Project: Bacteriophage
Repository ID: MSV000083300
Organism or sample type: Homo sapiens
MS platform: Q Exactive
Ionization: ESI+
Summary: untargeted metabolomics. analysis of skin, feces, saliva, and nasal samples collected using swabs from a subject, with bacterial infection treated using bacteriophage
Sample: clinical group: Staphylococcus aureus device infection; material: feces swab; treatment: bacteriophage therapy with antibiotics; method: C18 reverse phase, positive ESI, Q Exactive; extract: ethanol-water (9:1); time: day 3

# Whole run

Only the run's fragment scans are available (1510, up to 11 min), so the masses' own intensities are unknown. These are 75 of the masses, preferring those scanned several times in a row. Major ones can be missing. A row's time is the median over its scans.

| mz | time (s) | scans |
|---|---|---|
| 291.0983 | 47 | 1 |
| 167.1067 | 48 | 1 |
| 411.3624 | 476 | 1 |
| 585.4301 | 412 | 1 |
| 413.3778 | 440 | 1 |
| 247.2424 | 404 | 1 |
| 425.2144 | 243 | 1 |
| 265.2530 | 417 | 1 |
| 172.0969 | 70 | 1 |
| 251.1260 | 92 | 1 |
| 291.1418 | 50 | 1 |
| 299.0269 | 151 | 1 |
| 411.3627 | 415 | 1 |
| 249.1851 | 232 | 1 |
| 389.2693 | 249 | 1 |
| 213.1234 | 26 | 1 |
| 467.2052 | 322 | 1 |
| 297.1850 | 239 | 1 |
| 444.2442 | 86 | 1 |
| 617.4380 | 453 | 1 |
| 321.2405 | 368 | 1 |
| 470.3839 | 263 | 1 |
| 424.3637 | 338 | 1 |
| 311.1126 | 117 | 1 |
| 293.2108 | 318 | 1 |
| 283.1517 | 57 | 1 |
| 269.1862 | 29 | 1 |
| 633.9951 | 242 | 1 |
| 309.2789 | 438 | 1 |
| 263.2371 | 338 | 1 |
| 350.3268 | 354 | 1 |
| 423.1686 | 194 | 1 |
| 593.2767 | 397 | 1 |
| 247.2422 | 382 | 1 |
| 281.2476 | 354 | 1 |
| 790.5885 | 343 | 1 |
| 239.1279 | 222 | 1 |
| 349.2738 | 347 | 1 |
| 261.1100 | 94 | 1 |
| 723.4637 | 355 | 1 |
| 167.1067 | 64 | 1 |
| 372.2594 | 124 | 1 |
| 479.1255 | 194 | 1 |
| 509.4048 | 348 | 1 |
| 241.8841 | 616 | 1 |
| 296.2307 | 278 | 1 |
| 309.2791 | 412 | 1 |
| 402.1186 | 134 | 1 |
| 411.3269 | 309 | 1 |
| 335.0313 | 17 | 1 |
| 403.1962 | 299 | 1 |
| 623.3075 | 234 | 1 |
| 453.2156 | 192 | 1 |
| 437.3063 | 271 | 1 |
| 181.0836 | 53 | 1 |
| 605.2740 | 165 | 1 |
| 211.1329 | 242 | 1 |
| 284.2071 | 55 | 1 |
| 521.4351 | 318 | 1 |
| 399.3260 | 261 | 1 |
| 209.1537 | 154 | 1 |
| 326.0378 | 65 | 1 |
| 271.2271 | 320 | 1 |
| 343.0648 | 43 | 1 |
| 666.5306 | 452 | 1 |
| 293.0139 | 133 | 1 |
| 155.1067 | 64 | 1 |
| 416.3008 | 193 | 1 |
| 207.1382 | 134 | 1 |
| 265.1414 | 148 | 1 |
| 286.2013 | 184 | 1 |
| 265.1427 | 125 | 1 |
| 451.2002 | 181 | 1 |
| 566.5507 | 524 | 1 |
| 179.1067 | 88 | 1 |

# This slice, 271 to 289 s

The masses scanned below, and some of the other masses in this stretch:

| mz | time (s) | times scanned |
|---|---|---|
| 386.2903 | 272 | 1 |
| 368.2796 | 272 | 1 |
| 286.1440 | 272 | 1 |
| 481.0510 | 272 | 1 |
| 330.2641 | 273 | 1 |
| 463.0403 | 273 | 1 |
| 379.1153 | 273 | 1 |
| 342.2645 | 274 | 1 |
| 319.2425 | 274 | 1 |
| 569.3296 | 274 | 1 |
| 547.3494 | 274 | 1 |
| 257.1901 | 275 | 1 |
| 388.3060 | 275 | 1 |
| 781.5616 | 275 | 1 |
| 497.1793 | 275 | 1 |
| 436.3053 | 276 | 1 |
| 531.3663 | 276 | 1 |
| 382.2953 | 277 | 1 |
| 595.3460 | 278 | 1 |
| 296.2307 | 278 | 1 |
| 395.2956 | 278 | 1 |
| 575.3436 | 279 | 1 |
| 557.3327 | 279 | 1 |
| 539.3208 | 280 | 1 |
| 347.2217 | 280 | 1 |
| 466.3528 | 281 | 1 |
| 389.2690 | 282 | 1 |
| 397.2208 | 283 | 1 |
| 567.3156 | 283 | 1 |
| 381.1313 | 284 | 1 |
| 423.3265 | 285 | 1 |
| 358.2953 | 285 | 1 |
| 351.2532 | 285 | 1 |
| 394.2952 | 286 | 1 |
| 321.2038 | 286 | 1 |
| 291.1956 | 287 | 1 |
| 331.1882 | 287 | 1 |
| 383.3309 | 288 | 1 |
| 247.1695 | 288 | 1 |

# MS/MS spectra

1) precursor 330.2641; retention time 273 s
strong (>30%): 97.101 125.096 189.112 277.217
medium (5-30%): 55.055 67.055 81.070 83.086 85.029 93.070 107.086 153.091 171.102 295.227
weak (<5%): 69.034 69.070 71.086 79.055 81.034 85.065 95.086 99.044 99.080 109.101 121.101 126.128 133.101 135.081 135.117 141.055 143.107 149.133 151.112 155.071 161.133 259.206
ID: Ion formula C18H36NO4+; adduct and structure open. Confidence 1.00. Class: Fatty Acyls.
Assigned peaks:
  295.227 C18H31O3+ loss of H2O + NH3
  277.217 C18H29O2+ loss of 2 H2O + NH3
  189.112 C9H17O4+
  171.102 C9H15O3+
  153.091 C9H13O2+
  143.107 C8H15O2+
  141.055 C7H9O3+
  135.081 C9H11O+
  125.096 C8H13O+
  109.101 C8H13+
  107.086 C8H11+
  99.044 C5H7O2+
  97.101 C7H13+
  93.070 C7H9+
  85.029 C4H5O2+
  83.086 C6H11+
  81.070 C6H9+
  81.034 C5H5O+
  79.055 C6H7+
  71.086 C5H11+
  69.034 C4H5O+
  67.055 C5H7+
  55.055 C4H7+

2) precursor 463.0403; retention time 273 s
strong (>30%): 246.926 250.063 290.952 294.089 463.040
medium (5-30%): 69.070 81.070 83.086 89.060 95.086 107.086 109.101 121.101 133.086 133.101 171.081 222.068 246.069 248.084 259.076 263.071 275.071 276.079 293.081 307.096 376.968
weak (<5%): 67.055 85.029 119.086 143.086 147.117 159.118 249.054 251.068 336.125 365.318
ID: Fragments with one fitting formula: 133.101 C10H13+, 133.086 C6H13O3+, 121.101 C9H13+, 109.101 C8H13+, 107.086 C8H11+, 95.086 C7H11+, 89.060 C4H9O2+, 83.086 C6H11+, 81.070 C6H9+, 69.070 C5H9+. No confident formula. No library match.

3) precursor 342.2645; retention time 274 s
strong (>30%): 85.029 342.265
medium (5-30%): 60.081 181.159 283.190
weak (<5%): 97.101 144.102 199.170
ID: Fragments are those of a acylcarnitine. Mass fits CAR 12:1, C19H35NO4, as [M+H]+.
Assigned peaks:
  342.265 precursor
  283.190 C16H27O4+ loss of C3H9N
  181.159 C12H21O+
  85.029 C4H5O2+
  60.081 C3H10N+

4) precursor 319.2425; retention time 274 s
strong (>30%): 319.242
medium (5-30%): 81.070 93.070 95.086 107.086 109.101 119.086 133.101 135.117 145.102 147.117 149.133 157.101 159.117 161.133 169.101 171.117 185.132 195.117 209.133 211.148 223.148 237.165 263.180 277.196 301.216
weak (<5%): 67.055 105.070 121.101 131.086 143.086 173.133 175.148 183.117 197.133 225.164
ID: Neutral losses: C3H6 to 277.196, C4H8 to 263.180. Tentative formulas, best first: C24H31+, score 0.77. Under C24H31+: assigned ions: 277.196 C21H25+, 263.180 C20H23+, 237.165 C18H21+, 225.164 C17H21+, 223.148 C17H19+, 211.148 C16H19+, 209.133 C16H17+, 197.133 C15H17+, 195.117 C15H15+, 185.132 C14H17+, 183.117 C14H15+, 175.148 C13H19+, 173.133 C13H17+, 171.117 C13H15+, 169.101 C13H13+, 161.133 C12H17+, 159.117 C12H15+, 157.101 C12H13+, 149.133 C11H17+, 147.117 C11H15+, 145.102 C11H13+, 143.086 C11H11+, 135.117 C10H15+, 133.101 C10H13+, 131.086 C10H11+, 121.101 C9H13+, 119.086 C9H11+, 109.101 C8H13+, 107.086 C8H11+, 105.070 C8H9+, 95.086 C7H11+, 93.070 C7H9+, 81.070 C6H9+, 67.055 C5H7+. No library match.

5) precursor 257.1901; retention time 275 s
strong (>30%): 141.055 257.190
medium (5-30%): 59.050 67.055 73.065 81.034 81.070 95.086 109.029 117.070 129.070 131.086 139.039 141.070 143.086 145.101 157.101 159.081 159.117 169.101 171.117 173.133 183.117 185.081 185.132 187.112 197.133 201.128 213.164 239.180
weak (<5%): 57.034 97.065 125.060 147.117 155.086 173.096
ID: Ion formula C18H25O+; adduct and structure open. Confidence 1.00.
Assigned peaks:
  257.190 precursor
  239.180 C18H23+ loss of H2O
  213.164 C16H21+ loss of C2H4O
  201.128 C14H17O+ loss of C4H8
  197.133 C15H17+ loss of C3H8O
  187.112 C13H15O+ loss of C5H10
  185.132 C14H17+ loss of C4H8O
  183.117 C14H15+ loss of C4H10O
  173.133 C13H17+ loss of C5H8O
  173.096 C12H13O+ loss of C6H12
  171.117 C13H15+ loss of C5H10O
  169.101 C13H13+ loss of C5H12O
  159.117 C12H15+ loss of C6H10O
  159.081 C11H11O+ loss of C7H14
  157.101 C12H13+
  155.086 C12H11+
  147.117 C11H15+
  145.101 C11H13+
  143.086 C11H11+
  141.070 C11H9+
  131.086 C10H11+
  129.070 C10H9+
  117.070 C9H9+
  97.065 C6H9O+
  95.086 C7H11+
  81.070 C6H9+
  81.034 C5H5O+
  73.065 C4H9O+
  67.055 C5H7+
  59.050 C3H7O+
  57.034 C3H5O+

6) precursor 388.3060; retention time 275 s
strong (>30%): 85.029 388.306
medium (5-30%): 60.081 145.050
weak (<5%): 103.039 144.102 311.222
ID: [M+H]+ of CAR 14:0;O, C21H41NO5 (rule-based lipid annotation).
Assigned peaks:
  388.306 precursor
  145.050 C6H9O4+
  144.102 C7H14NO2+
  85.029 C4H5O2+
  60.081 C3H10N+

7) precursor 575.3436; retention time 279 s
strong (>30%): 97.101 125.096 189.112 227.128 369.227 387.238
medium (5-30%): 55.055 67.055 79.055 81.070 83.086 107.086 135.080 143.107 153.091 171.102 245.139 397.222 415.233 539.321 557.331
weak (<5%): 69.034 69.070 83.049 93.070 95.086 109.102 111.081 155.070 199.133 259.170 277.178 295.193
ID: Best ion formula, uncertain: C29H51O11+.
Assigned peaks:
  557.331 C29H49O10+ loss of H2O
  539.321 C29H47O9+ loss of 2 H2O
  415.233 C21H35O8+
  397.222 C21H33O7+
  387.238 C20H35O7+
  369.227 C20H33O6+
  245.139 C12H21O5+
  227.128 C12H19O4+
  189.112 C9H17O4+
  171.102 C9H15O3+
  153.091 C9H13O2+
  143.107 C8H15O2+
  135.080 C9H11O+
  125.096 C8H13O+
  109.102 C8H13+
  107.086 C8H11+
  97.101 C7H13+
  83.086 C6H11+
  81.070 C6H9+
  79.055 C6H7+
  69.070 C5H9+
  69.034 C4H5O+
  67.055 C5H7+
  55.055 C4H7+

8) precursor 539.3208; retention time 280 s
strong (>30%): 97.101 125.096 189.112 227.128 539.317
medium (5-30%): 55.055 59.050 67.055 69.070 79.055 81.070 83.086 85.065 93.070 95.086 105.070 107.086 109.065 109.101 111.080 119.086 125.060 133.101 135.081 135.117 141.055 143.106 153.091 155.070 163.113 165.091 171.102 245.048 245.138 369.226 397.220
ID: Best ion formula, uncertain: C29H47O9+. Another ion of the same compound would help confirm this. Confidence 0.74.
Assigned peaks:
  539.317 precursor
  245.138 C12H21O5+
  227.128 C12H19O4+
  189.112 C9H17O4+
  171.102 C9H15O3+
  165.091 C10H13O2+
  163.113 C11H15O+
  155.070 C8H11O3+
  153.091 C9H13O2+
  143.106 C8H15O2+
  141.055 C7H9O3+
  135.117 C10H15+
  135.081 C9H11O+
  133.101 C10H13+
  125.096 C8H13O+
  125.060 C7H9O2+
  119.086 C9H11+
  111.080 C7H11O+
  109.101 C8H13+
  109.065 C7H9O+
  107.086 C8H11+
  105.070 C8H9+
  97.101 C7H13+
  95.086 C7H11+
  93.070 C7H9+
  85.065 C5H9O+
  83.086 C6H11+
  81.070 C6H9+
  79.055 C6H7+
  69.070 C5H9+
  67.055 C5H7+
  59.050 C3H7O+
  55.055 C4H7+

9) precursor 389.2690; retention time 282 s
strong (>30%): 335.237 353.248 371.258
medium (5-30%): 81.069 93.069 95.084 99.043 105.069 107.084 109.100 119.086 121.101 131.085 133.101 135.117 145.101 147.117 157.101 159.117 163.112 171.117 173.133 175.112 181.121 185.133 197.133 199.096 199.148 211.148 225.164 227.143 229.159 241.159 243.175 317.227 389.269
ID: Ion C24H37O4+, likely [M+H-2H2O]+ of C24H40O6; structure open. Confidence 0.81. Class: Steroids and steroid derivatives.
Possible structures (probability):
  3beta,7alpha,12alpha-Trihydroxychol-5-en-24-oic Acid, CC(CCC(=O)O)C1CCC2C3C(O)C=C4CC(O)CCC4(C)C3CC(O)C12C as [M+H-H2O]+, p=11%
  CC(CCC(=O)O)C1CCC2C3C(O)C(O)C4CC(O)CCC4(C)C3CC(O)C12C as [M+H-2H2O]+, p=5%
  CC(CCC(=O)O)C1CCC2C3C(=O)C(O)C4CC(O)CCC4(C)C3CCC12C as [M+H-H2O]+, p=4%
  something else, p=80%
Assigned peaks:
  389.269 precursor
  371.258 C24H35O3+ loss of H2O
  353.248 C24H33O2+ loss of 2 H2O
  335.237 C24H31O+ loss of 3 H2O
  317.227 C24H29+
  243.175 C17H23O+
  241.159 C17H21O+
  229.159 C16H21O+
  227.143 C16H19O+
  225.164 C17H21+
  211.148 C16H19+
  199.148 C15H19+
  199.096 C10H15O4+
  197.133 C15H17+
  185.133 C14H17+
  175.112 C12H15O+
  173.133 C13H17+
  171.117 C13H15+
  163.112 C11H15O+
  159.117 C12H15+
  157.101 C12H13+
  147.117 C11H15+
  145.101 C11H13+
  135.117 C10H15+
  133.101 C10H13+
  131.085 C10H11+
  121.101 C9H13+
  119.086 C9H11+
  81.069 C6H9+

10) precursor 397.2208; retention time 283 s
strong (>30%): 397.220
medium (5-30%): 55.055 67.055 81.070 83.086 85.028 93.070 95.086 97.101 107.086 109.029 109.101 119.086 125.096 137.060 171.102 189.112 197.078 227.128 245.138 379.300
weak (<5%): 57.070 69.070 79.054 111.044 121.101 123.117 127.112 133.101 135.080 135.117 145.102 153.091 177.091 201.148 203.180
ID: Fragments with one fitting formula: 171.102 C9H15O3+, 153.091 C9H13O2+, 145.102 C11H13+, 135.117 C10H15+, 135.080 C9H11O+, 133.101 C10H13+, 127.112 C8H15O+, 125.096 C8H13O+, 123.117 C9H15+, 121.101 C9H13+, 119.086 C9H11+, 111.044 C6H7O2+, 109.101 C8H13+, 109.029 C6H5O2+, 107.086 C8H11+, 97.101 C7H13+, 95.086 C7H11+, 93.070 C7H9+, 85.028 C4H5O2+, 83.086 C6H11+, 81.070 C6H9+, 79.054 C6H7+, 69.070 C5H9+, 67.055 C5H7+, 57.070 C4H9+. No confident formula. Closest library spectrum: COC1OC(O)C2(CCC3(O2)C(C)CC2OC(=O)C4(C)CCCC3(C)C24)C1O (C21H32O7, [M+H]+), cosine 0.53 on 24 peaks; too weak to name it.

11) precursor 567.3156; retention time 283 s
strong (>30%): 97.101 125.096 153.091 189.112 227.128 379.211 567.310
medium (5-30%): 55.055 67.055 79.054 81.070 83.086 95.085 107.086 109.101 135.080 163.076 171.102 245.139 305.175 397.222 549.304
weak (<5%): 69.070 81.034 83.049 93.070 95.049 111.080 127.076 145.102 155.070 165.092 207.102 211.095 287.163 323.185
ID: Tentative formulas, best first: C30H47O10+, score 0.72. Under C30H47O10+: fragments: 397.222 C21H33O7+, 379.211 C21H31O6+, 323.185 C18H27O5+, 305.175 C18H25O4+, 245.139 C12H21O5+, 227.128 C12H19O4+, 189.112 C9H17O4+, 171.102 C9H15O3+, 163.076 C10H11O2+, 155.070 C8H11O3+, 153.091 C9H13O2+, 135.080 C9H11O+, 125.096 C8H13O+, 109.101 C8H13+, 107.086 C8H11+, 97.101 C7H13+, 95.085 C7H11+, 93.070 C7H9+, 83.086 C6H11+, 81.070 C6H9+, 79.054 C6H7+, 69.070 C5H9+, 67.055 C5H7+, 55.055 C4H7+. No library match.

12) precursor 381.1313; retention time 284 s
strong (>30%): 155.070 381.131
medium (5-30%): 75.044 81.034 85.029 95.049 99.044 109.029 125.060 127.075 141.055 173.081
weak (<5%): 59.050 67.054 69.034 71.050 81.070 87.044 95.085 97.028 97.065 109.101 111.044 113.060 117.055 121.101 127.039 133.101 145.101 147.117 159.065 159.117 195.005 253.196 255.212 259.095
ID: Best ion formula, uncertain: C20H22NaO6+. This scan alone may not settle the call. Confidence 0.78.
Assigned peaks:
  381.131 precursor
  173.081 C8H13O4+
  159.065 C7H11O4+
  155.070 C8H11O3+
  141.055 C7H9O3+
  127.075 C7H11O2+
  127.039 C6H7O3+
  125.060 C7H9O2+
  113.060 C6H9O2+
  111.044 C6H7O2+
  109.101 C8H13+
  109.029 C6H5O2+
  99.044 C5H7O2+
  97.028 C5H5O2+
  95.049 C6H7O+
  87.044 C4H7O2+
  85.029 C4H5O2+
  81.070 C6H9+
  81.034 C5H5O+
  75.044 C3H7O2+
  71.050 C4H7O+

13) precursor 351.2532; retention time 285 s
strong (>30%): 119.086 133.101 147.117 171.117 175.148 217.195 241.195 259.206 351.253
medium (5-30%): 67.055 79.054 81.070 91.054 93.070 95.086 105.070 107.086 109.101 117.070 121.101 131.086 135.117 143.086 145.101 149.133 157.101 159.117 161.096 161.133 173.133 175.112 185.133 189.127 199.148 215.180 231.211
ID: Tentatively the lipid MG 18:4 (C21H34O4, [M+H]+). Confidence 0.51.
Assigned peaks:
  351.253 precursor
  259.206 C18H27O+ loss of C3H8O3
  241.195 C18H25+
  231.211 C17H27+
  217.195 C16H25+
  215.180 C16H23+
  189.127 C13H17O+
  185.133 C14H17+
  175.148 C13H19+
  175.112 C12H15O+
  173.133 C13H17+
  171.117 C13H15+
  161.133 C12H17+
  161.096 C11H13O+
  159.117 C12H15+
  157.101 C12H13+
  149.133 C11H17+
  147.117 C11H15+
  145.101 C11H13+
  143.086 C11H11+
  135.117 C10H15+
  133.101 C10H13+
  131.086 C10H11+
  121.101 C9H13+
  119.086 C9H11+
  117.070 C9H9+
  109.101 C8H13+
  107.086 C8H11+
  105.070 C8H9+
  95.086 C7H11+
  93.070 C7H9+
  91.054 C7H7+
  81.070 C6H9+
  79.054 C6H7+
  67.055 C5H7+

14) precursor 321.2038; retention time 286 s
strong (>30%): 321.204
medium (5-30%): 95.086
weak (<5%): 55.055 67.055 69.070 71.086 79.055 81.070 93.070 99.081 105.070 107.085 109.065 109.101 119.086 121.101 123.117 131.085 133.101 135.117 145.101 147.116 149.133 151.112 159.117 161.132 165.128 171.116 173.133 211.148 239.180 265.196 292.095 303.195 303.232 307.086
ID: Best ion formula, uncertain: C17H30NaO4+. Confidence 0.59.
Assigned peaks:
  321.204 precursor
  211.148 C16H19+
  173.133 C13H17+
  171.116 C13H15+
  165.128 C11H17O+
  161.132 C12H17+
  159.117 C12H15+
  151.112 C10H15O+
  149.133 C11H17+
  147.116 C11H15+
  145.101 C11H13+
  135.117 C10H15+
  133.101 C10H13+
  131.085 C10H11+
  123.117 C9H15+
  121.101 C9H13+
  119.086 C9H11+
  109.101 C8H13+
  109.065 C7H9O+
  107.085 C8H11+
  105.070 C8H9+
  99.081 C6H11O+
  95.086 C7H11+
  93.070 C7H9+
  81.070 C6H9+
  79.055 C6H7+
  71.086 C5H11+
  69.070 C5H9+
  67.055 C5H7+
  55.055 C4H7+

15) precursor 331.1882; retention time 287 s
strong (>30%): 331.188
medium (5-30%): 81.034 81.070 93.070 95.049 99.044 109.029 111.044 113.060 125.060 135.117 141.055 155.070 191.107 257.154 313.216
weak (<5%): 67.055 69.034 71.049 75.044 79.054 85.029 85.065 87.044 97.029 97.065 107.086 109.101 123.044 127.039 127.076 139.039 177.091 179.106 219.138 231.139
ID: Tentatively the lipid FA 18:4;O2 (C18H28O4, [M+Na]+). Another ion of the same compound would help confirm this. Confidence 0.52.
Assigned peaks:
  331.188 precursor
  257.154 C17H21O2+
  219.138 C14H19O2+
  191.107 C12H15O2+
  179.106 C11H15O2+
  177.091 C11H13O2+
  155.070 C8H11O3+
  141.055 C7H9O3+
  139.039 C7H7O3+
  135.117 C10H15+
  127.076 C7H11O2+
  127.039 C6H7O3+
  125.060 C7H9O2+
  123.044 C7H7O2+
  113.060 C6H9O2+
  111.044 C6H7O2+
  109.101 C8H13+
  109.029 C6H5O2+
  107.086 C8H11+
  99.044 C5H7O2+
  97.065 C6H9O+
  97.029 C5H5O2+
  95.049 C6H7O+
  93.070 C7H9+
  87.044 C4H7O2+
  85.065 C5H9O+
  85.029 C4H5O2+
  81.070 C6H9+
  81.034 C5H5O+
  79.054 C6H7+
  75.044 C3H7O2+
  71.049 C4H7O+
  69.034 C4H5O+
  67.055 C5H7+

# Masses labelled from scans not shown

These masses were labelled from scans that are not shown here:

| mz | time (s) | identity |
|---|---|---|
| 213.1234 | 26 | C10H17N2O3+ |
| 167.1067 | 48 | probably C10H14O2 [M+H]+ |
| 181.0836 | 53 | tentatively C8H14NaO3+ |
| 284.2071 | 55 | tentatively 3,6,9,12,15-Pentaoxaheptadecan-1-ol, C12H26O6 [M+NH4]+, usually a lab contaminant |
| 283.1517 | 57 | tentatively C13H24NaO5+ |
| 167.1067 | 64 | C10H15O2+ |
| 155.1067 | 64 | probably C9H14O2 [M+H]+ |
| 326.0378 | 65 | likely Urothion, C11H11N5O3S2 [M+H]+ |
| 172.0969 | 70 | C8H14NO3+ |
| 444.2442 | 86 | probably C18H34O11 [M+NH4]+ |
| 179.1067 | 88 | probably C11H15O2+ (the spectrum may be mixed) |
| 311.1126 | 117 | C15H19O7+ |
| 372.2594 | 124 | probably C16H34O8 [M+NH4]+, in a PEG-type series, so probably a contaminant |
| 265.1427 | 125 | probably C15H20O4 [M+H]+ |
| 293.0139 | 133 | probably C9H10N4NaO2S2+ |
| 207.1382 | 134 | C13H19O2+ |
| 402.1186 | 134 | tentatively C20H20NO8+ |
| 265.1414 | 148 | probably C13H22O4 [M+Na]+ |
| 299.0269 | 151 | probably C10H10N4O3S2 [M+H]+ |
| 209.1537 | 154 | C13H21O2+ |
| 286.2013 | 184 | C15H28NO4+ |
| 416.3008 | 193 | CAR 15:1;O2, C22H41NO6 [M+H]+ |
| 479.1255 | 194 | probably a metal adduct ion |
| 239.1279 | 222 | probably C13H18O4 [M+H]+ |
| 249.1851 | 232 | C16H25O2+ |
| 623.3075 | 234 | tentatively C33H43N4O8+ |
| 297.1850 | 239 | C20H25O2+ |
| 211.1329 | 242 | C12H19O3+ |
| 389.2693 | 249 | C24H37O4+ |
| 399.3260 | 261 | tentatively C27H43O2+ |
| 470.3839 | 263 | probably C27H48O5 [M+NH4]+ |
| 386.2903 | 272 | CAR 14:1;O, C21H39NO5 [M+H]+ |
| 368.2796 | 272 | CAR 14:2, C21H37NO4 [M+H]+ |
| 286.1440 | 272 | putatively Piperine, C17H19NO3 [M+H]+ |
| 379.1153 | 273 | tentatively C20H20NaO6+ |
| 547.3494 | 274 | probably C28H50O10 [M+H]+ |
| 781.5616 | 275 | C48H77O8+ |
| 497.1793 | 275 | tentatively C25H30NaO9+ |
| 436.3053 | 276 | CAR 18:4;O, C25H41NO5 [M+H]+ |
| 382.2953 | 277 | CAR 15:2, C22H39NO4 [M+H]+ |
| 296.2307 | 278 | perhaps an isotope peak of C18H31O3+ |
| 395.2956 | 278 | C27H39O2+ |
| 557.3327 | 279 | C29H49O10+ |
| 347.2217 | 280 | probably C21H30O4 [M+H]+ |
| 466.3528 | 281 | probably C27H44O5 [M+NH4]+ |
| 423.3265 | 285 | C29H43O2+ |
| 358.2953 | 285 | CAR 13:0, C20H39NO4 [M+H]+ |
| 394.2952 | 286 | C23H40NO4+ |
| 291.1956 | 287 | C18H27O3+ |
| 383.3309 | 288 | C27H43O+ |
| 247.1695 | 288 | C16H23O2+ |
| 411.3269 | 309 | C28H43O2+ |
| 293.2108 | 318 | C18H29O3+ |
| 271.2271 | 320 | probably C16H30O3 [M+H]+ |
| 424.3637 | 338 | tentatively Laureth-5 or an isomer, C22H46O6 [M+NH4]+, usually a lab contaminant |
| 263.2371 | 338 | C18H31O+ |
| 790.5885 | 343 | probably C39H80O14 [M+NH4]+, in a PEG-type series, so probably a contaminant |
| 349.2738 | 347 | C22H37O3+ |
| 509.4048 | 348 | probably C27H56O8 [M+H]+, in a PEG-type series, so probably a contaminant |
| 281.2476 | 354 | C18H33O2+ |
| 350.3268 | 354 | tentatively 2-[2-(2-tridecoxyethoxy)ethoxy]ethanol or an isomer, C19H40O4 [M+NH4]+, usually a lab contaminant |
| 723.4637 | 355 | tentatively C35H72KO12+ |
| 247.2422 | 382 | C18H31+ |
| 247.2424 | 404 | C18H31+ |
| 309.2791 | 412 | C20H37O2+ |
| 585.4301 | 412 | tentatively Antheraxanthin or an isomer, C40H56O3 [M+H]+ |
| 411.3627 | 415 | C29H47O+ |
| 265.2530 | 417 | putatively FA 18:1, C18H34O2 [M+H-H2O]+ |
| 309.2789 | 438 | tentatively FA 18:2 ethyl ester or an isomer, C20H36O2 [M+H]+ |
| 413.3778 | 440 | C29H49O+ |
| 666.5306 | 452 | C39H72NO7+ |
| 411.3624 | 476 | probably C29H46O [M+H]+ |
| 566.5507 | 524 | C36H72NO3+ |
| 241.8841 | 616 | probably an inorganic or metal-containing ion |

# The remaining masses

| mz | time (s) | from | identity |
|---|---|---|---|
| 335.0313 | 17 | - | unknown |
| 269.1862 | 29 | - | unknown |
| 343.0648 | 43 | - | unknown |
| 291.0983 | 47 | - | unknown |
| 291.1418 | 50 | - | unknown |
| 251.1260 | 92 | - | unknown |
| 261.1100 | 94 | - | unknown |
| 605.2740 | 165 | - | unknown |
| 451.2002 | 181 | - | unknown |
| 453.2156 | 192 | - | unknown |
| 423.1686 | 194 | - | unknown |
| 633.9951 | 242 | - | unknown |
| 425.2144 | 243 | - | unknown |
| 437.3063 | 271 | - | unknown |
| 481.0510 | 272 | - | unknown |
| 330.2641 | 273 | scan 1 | C18H36NO4+ |
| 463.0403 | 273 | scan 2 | unknown |
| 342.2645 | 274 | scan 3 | CAR 12:1, C19H35NO4 [M+H]+ |
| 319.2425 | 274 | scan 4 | unknown |
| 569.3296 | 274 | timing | probably [M+Na]+ of the molecule that gives 547.3494 (C28H50O10) |
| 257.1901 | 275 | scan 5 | C18H25O+ |
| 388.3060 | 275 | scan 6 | CAR 14:0;O, C21H41NO5 [M+H]+ |
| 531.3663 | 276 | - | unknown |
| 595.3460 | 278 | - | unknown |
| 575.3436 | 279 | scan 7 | tentatively C29H51O11+ |
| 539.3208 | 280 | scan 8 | tentatively C29H47O9+ |
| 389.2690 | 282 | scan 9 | probably C24H40O6 [M+H-2H2O]+ |
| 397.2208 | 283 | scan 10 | unknown |
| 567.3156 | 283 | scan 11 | unknown |
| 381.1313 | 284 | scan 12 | tentatively C20H22NaO6+ |
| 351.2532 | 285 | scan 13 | tentatively MG 18:4, C21H34O4 [M+H]+ |
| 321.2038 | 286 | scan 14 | tentatively C17H30NaO4+ |
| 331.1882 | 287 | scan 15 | tentatively FA 18:4;O2, C18H28O4 [M+Na]+ |
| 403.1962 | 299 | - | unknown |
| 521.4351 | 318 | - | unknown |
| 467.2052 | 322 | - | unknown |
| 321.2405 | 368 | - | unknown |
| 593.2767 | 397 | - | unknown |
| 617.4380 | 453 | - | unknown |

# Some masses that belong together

- At 274 s, 2 masses probably come from one molecule, C28H50O10: 547.3494 [M+H]+ and 569.3296 [M+Na]+.